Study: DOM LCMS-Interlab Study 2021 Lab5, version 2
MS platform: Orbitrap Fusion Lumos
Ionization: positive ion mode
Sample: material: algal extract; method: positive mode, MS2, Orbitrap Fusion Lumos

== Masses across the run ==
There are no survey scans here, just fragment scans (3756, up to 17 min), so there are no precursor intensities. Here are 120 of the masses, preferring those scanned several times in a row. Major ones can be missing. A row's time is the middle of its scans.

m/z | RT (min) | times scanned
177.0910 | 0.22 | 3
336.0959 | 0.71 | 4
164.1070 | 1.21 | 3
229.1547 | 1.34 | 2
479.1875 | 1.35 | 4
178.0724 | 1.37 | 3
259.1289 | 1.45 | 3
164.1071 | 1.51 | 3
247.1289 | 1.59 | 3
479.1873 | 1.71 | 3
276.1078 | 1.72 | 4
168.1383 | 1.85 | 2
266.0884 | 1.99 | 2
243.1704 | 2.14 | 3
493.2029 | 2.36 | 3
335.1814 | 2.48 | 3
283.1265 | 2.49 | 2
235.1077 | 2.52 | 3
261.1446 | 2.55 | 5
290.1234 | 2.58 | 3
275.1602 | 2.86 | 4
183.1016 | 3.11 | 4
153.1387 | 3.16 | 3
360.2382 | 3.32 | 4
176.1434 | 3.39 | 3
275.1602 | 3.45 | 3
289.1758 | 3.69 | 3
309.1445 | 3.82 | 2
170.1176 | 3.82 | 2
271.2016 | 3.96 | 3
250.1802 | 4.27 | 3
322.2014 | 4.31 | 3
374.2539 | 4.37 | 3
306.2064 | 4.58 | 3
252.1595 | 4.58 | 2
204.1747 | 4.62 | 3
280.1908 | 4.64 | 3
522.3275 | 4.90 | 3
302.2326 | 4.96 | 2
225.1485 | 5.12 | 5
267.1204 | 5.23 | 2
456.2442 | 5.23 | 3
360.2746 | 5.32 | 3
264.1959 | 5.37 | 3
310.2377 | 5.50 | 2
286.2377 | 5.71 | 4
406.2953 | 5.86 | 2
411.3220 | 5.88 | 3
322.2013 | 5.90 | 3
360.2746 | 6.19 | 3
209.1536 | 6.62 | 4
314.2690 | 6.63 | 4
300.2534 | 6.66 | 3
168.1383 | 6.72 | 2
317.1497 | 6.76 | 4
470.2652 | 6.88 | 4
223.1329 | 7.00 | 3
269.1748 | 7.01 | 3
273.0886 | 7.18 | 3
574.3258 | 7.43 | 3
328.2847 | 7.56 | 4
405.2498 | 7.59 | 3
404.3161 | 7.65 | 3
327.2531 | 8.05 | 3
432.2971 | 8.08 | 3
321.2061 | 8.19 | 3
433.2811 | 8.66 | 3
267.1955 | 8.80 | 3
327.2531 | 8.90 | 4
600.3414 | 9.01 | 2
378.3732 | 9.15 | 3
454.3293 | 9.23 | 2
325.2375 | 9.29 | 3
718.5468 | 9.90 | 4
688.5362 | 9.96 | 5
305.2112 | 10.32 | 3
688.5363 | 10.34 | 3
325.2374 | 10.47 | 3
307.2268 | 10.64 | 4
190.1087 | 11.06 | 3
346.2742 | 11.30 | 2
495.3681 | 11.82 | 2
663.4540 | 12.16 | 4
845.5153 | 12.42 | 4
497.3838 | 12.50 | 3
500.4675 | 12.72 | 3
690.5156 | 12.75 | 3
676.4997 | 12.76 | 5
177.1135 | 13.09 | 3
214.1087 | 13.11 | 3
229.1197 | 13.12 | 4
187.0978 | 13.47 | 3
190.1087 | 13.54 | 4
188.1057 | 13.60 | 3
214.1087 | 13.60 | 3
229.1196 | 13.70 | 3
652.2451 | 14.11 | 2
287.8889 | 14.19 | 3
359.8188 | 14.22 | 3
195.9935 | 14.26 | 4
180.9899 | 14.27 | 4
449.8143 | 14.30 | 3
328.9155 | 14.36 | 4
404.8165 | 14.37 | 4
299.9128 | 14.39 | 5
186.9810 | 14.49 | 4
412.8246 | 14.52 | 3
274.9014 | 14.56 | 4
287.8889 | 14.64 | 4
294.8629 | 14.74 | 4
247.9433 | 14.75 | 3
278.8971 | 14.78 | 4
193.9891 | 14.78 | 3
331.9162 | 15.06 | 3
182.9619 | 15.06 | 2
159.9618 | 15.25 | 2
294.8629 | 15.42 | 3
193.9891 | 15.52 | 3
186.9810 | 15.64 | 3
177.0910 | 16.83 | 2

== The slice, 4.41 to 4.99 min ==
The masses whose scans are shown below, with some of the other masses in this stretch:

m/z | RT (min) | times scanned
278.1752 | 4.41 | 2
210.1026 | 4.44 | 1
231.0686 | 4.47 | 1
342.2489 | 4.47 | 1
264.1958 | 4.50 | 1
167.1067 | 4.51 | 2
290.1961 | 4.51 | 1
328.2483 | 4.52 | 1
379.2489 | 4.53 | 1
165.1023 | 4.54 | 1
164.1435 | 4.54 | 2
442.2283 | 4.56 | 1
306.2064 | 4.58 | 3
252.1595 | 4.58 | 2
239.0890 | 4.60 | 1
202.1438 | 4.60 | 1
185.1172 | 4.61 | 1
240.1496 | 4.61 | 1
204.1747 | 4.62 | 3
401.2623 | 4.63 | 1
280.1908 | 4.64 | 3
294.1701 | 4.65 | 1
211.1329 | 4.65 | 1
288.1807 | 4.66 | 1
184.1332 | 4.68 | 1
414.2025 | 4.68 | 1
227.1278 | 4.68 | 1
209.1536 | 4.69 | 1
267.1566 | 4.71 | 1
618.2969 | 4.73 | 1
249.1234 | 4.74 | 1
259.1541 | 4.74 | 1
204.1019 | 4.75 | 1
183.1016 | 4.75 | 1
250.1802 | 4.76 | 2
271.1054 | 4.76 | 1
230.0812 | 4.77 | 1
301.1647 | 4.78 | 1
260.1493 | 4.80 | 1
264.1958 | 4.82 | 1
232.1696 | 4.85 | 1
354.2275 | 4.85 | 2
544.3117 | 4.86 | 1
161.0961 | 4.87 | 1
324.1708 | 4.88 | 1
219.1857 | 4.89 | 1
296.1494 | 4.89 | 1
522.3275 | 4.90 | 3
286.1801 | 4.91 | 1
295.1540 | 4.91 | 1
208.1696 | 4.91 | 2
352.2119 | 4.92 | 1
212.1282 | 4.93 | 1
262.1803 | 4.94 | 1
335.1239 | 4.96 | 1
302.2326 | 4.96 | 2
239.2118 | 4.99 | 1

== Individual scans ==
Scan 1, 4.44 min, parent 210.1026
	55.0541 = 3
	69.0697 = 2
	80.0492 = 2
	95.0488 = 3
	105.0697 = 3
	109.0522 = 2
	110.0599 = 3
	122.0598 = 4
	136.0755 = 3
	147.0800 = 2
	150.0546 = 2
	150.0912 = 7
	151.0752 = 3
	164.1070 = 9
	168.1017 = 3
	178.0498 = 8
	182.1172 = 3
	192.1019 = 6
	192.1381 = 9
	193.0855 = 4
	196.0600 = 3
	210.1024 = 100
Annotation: Small ions: 105.0697 C8H9+, 80.0492 C5H6N+, 69.0697 C5H9+, 55.0541 C4H7+. No formula scored well. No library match.

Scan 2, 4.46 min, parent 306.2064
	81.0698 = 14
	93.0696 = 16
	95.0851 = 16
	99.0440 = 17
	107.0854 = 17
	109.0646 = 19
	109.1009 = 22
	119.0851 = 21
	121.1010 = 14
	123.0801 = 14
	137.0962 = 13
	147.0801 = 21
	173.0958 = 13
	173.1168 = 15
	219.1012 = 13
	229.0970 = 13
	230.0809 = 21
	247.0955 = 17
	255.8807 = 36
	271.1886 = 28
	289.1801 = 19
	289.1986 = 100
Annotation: Precursor loses NH3 to 289.1801. Peaks explained: 147.0801 C10H11O+, 119.0851 C9H11+, 109.1009 C8H13+. Likely formula C18H24O3 ([M+NH4]+, ion C18H28NO3+). (p = 0.79)

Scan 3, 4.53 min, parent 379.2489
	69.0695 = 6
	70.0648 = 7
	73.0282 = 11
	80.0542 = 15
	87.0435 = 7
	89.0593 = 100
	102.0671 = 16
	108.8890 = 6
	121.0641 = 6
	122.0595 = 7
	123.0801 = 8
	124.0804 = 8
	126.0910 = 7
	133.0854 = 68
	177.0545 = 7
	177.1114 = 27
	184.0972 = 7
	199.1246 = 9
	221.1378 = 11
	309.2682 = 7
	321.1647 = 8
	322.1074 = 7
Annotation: Small ions: 133.0854 C6H13O3+, 123.0801 C8H11O+, 122.0595 C7H8NO+, 89.0593 C4H9O2+, 73.0282 C3H5O2+. Commonly read as 133.0854 (polyethylene glycol unit), 89.0593 (polyethylene glycol unit), though other structures fit. Candidate ion formulas, none certain: C22H35O5+, score 0.20. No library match.

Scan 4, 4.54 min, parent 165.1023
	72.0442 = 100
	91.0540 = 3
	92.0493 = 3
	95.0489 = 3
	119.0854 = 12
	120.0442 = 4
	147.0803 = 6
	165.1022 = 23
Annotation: Likely Fenuron, CN(C)C(=O)Nc1ccccc1 (C9H12N2O, [M+H]+). (p = 0.87). Likely class: Benzene and substituted derivatives.
Structure candidates for C9H12N2O [M+H]+, most likely first: Fenuron, CN(C)C(=O)Nc1ccccc1 (0.87); none of these (0.13)

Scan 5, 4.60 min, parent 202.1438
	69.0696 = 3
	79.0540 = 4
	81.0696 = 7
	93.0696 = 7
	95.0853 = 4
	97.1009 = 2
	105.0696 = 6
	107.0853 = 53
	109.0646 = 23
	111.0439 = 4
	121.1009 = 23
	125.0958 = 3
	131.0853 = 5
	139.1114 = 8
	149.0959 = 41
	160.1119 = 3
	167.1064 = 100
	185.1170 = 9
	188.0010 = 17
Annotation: Assigned product ions: 185.1170 C10H17O3+, 167.1064 C10H15O2+, 149.0959 C10H13O+, 121.1009 C9H13+, 109.0646 C7H9O+, 107.0853 C8H11+. Likely formula C10H16O3 ([M+NH4]+, ion C10H20NO3+). (p = 0.98).
Structure candidates for C10H16O3 [M+NH4]+, most likely first: CC(=O)CCCCC1CCC(=O)O1 (in silico) (0.17); CC(=O)CCC1CC(=O)OC1(C)C (0.03); 6,6-dimethyl-5-(2-oxopropyl)oxan-2-one, CC(=O)CC1CCC(=O)OC1(C)C (0.03); none of these (0.77)

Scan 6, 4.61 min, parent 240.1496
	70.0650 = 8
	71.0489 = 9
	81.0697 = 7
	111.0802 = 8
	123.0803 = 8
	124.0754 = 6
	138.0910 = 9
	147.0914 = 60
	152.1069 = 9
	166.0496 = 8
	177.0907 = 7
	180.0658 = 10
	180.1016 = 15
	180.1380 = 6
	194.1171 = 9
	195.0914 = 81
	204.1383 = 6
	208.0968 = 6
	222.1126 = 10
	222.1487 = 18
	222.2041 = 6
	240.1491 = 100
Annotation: Precursor loses C2H7N to 195.0914. Assigned product ions: 195.0914 C13H11N2+, 147.0914 C9H11N2+, 81.0697 C6H9+, 70.0650 C4H8N+. Likely formula C15H17N3 ([M+H]+, ion C15H18N3+). (p = 0.86)

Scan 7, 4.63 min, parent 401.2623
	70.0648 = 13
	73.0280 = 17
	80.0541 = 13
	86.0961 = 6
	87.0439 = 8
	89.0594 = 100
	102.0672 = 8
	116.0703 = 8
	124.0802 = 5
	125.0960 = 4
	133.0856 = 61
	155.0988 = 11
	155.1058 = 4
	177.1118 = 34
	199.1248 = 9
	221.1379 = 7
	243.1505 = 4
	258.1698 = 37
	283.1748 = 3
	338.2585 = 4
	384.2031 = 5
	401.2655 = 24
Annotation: Small ions: 133.0856 C6H13O3+, 89.0594 C4H9O2+, 87.0439 C4H7O2+, 73.0280 C3H5O2+, 70.0648 C4H8N+. Commonly read as 133.0856 (polyethylene glycol unit), 89.0594 (polyethylene glycol unit), though other structures fit. No formula scored well. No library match.

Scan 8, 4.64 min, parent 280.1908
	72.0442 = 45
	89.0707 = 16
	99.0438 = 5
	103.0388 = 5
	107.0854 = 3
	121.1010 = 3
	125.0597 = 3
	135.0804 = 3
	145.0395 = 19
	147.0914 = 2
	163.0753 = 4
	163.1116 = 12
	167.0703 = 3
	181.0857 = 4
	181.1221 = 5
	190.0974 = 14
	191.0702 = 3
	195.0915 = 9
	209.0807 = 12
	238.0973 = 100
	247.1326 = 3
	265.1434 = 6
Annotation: Ion formula C16H26NO3+; adduct and structure open. A better scan would help confirm this. Much of the strong signal is not assigned to this ion.

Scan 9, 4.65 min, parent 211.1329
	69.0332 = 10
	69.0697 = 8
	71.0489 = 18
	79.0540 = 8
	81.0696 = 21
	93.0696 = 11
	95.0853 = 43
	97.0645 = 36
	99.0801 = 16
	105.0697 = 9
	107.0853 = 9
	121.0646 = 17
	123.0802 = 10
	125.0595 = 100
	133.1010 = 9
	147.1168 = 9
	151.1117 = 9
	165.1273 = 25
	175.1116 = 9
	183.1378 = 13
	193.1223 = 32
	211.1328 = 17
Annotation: Assigned ions: 125.0595 C7H9O2+, 97.0645 C6H9O+, 95.0853 C7H11+. Ion formula C12H19O3+; adduct and structure open. (p = 1.00).
Structure candidates for C12H18O3 [M+H]+, most likely first: Pestatheranone A, CCCC(=O)CCCC1=C(C)C(=O)OC1 (0.15); none of these (0.85)

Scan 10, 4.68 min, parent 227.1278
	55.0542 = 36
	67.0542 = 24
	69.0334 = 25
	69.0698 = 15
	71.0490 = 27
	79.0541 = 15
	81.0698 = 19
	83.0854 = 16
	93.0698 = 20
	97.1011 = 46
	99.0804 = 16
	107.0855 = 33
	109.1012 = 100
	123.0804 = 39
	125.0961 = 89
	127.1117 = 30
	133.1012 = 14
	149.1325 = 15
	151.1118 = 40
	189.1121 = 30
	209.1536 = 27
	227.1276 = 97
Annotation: Fragment formulas: 125.0961 C8H13O+, 109.1012 C8H13+, 97.1011 C7H13+. Ion formula C12H19O4+; adduct and structure open. (p = 1.00)

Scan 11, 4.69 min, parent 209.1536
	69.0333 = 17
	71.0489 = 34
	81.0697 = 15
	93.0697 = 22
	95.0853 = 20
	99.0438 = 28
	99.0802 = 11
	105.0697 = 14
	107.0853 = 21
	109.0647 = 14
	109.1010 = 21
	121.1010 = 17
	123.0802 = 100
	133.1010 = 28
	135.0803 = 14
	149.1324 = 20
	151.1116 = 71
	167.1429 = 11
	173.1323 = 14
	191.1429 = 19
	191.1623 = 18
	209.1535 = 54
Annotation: Ion formula C13H21O2+; adduct and structure open. (p = 1.00)

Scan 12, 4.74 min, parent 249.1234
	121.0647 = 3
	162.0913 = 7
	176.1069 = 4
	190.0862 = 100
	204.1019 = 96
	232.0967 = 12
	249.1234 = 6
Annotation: Fragment formulas: 232.0967 C13H14NO3+, 204.1019 C12H14NO2+, 190.0862 C11H12NO2+, 162.0913 C10H12NO+. Likely formula C13H16N2O3 ([M+H]+, ion C13H17N2O3+). (p = 0.93).
Structure candidates for C13H16N2O3 [M+H]+, most likely first: 2-(5-methoxy-1,3-dimethyl-2-oxoindol-3-yl)acetamide, COc1ccc2c(c1)C(C)(CC(N)=O)C(=O)N2C (0.30); none of these (0.70)

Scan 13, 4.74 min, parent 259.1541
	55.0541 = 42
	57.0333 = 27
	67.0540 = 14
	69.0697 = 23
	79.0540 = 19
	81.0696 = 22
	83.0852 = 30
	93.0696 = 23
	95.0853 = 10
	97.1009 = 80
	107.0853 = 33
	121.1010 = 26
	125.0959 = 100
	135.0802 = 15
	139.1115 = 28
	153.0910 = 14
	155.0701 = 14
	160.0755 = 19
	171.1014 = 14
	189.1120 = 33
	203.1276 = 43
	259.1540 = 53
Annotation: Fragments: 203.1276 C10H19O4+, 125.0959 C8H13O+, 97.1009 C7H13+, 55.0541 C4H7+. Ion formula C13H23O5+; adduct and structure open. (p = 1.00)

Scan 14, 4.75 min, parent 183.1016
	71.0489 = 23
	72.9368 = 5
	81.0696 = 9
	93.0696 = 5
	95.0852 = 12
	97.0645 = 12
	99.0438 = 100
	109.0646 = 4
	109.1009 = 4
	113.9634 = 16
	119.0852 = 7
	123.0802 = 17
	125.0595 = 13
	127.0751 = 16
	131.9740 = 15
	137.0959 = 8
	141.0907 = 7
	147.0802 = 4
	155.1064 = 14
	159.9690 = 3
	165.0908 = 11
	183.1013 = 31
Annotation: Peaks explained: 99.0438 C5H7O2+, 71.0489 C4H7O+. Ion formula C10H15O3+; adduct and structure open. (p = 1.00)

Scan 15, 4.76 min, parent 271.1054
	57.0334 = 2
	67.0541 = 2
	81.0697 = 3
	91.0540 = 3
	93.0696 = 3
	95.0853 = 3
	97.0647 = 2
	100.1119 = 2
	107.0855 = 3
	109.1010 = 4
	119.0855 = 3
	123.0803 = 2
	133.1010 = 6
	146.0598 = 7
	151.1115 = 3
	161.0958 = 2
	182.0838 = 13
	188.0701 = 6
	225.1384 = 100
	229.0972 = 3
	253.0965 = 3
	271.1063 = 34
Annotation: Appears at about the same time as scan 12, and together they fit one molecule, C13H16N2O3, as [M+H]+ there and [M+Na]+ here. The ion is then C13H16N2NaO3+.

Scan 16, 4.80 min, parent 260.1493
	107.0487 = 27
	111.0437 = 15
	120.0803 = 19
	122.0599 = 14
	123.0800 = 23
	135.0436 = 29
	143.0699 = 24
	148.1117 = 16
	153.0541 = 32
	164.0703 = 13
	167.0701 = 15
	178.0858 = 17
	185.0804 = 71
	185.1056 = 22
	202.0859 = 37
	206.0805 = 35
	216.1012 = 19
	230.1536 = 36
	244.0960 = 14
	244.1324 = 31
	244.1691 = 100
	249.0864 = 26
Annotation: Peaks explained: 185.0804 C9H13O4+, 135.0436 C8H7O2+, 107.0487 C7H7O+. Likely formula C12H18O5 ([M+NH4]+, ion C12H22NO5+).

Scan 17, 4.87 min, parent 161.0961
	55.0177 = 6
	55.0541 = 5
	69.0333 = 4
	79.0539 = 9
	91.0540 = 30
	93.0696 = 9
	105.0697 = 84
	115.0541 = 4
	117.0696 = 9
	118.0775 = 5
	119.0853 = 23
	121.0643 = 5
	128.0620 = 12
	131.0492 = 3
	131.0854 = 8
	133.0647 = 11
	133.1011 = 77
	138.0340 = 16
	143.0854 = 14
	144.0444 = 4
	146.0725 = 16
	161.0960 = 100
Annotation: Assigned product ions: 133.1011 C10H13+, 105.0697 C8H9+. Ion formula C11H13O+; adduct and structure open. May be an in-source fragment. (p = 1.00)

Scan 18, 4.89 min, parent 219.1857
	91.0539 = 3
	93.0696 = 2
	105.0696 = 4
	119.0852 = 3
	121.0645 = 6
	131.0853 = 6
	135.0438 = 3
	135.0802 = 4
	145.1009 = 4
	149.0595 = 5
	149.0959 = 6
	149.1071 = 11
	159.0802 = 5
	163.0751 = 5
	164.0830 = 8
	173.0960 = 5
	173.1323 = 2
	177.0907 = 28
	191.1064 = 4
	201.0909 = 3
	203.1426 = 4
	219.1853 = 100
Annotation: Small ions: 149.1071 C9H13N2+, 145.1009 C11H13+, 131.0853 C10H11+, 119.0852 C9H11+, 105.0696 C8H9+. No formula scored well. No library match.

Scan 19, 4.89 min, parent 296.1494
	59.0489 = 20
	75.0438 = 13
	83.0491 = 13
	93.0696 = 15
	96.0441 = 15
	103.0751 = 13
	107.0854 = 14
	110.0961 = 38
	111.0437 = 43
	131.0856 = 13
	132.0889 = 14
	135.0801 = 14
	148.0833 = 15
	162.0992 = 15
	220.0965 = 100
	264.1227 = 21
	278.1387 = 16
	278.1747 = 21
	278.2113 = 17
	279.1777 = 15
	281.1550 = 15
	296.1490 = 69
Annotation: Assigned product ions: 220.0965 C12H14NO3+, 111.0437 C6H7O2+, 110.0961 C7H12N+. Ion formula C15H22NO5+; adduct and structure open. (p = 0.99)

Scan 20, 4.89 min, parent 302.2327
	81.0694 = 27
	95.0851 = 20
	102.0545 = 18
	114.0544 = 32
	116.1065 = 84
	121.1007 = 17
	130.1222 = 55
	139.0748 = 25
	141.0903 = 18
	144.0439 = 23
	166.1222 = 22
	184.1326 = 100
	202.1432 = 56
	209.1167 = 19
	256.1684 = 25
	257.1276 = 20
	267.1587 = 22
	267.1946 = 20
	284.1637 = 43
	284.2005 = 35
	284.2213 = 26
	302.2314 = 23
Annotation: Assigned product ions: 202.1432 C10H20NO3+, 184.1326 C10H18NO2+, 130.1222 C7H16NO+, 116.1065 C6H14NO+, 114.0544 C5H8NO2+, 81.0694 C6H9+. Ion formula C16H32NO4+; adduct and structure open. (p = 0.98)

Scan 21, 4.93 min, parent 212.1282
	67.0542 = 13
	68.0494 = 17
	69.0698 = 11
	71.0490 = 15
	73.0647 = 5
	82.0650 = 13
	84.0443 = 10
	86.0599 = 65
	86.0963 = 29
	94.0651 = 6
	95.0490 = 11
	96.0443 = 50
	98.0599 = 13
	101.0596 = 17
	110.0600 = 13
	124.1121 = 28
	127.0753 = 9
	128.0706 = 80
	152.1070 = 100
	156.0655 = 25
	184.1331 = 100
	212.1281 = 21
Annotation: Assigned product ions: 184.1331 C10H18NO2+, 152.1070 C9H14NO+, 128.0706 C6H10NO2+. Ion formula C11H18NO3+; adduct and structure open. (p = 0.98) Likely class: Carboxylic acids and derivatives.

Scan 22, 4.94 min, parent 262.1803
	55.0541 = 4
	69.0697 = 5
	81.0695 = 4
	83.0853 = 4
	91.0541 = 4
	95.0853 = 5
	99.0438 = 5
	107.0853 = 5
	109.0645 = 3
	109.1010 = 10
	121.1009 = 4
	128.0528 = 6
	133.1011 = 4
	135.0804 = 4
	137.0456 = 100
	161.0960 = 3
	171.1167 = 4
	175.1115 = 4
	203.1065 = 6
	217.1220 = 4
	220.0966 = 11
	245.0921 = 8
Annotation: Tentative composition C16H24NO2+. This ion alone may not settle the call. Much of the strong signal is not assigned to this ion.

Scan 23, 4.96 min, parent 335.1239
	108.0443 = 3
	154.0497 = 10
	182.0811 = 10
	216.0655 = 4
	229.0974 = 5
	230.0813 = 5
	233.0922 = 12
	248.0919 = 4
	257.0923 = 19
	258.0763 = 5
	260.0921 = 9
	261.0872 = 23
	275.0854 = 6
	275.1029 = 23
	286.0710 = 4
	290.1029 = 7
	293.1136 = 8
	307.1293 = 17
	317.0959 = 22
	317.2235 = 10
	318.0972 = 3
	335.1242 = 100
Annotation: Fragment formulas: 275.1029 C14H15N2O4+, 261.0872 C13H13N2O4+, 257.0923 C14H13N2O3+, 233.0922 C12H13N2O3+. Ion formula C16H19N2O6+; adduct and structure open. (p = 0.98)

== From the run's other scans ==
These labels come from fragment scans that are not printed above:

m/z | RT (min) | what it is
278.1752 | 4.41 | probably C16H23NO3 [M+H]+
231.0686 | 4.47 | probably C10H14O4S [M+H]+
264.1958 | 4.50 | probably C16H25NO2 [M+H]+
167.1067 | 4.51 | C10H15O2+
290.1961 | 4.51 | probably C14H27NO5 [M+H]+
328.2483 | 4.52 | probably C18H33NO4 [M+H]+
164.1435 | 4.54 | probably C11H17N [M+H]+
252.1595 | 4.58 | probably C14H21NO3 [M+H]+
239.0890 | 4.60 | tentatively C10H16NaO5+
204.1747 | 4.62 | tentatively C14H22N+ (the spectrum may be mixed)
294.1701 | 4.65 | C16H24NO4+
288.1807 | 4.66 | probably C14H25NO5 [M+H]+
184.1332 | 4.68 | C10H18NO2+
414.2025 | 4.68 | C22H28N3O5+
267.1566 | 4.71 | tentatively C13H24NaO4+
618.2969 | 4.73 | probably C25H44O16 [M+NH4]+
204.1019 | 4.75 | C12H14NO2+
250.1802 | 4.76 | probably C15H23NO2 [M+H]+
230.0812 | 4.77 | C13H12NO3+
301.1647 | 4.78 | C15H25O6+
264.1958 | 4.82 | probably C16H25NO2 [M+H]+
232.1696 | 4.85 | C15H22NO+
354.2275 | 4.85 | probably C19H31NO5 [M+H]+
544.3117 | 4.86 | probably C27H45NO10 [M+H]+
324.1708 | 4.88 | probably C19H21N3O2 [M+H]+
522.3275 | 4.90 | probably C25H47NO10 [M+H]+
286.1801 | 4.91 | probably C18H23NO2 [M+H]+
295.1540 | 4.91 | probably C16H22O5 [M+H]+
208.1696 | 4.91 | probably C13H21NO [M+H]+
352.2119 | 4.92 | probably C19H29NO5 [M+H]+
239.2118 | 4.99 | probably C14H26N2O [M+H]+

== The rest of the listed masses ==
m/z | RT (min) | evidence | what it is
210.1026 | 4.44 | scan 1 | no label
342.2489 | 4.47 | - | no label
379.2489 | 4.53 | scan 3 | no label
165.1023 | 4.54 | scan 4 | likely Fenuron, C9H12N2O [M+H]+
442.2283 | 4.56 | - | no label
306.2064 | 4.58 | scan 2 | probably C18H24O3 [M+NH4]+
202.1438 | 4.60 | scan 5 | probably C10H16O3 [M+NH4]+
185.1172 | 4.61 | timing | probably [M+H]+ of the molecule that gives 202.1438 (C10H16O3)
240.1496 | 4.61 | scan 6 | probably C15H17N3 [M+H]+
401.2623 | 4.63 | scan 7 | no label
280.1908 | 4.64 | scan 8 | probably C16H26NO3+ (the spectrum may be mixed)
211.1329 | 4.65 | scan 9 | C12H19O3+
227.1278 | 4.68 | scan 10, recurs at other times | C12H19O4+ (perhaps background, or a peak's tail)
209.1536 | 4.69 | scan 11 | C13H21O2+
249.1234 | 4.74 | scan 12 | probably C13H16N2O3 [M+H]+
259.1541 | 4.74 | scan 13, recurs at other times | C13H23O5+ (perhaps background, or a peak's tail)
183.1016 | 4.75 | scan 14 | C10H15O3+
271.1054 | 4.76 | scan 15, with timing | probably [M+Na]+ of the molecule that gives 249.1234 (C13H16N2O3)
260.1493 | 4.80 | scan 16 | probably C12H18O5 [M+NH4]+
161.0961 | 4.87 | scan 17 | C11H13O+
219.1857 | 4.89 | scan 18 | no label
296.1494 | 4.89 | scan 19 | C15H22NO5+
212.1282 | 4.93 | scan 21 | C11H18NO3+
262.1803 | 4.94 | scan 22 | tentatively C16H24NO2+ (the spectrum may be mixed)
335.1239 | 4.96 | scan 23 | C16H19N2O6+
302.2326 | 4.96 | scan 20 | C16H32NO4+

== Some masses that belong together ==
- At 4.60 min, 2 masses probably come from one molecule, C10H16O3: 202.1438 [M+NH4]+ and 185.1172 [M+H]+.
- At 4.74 min, 2 masses probably come from one molecule, C13H16N2O3: 249.1234 [M+H]+ and 271.1054 [M+Na]+.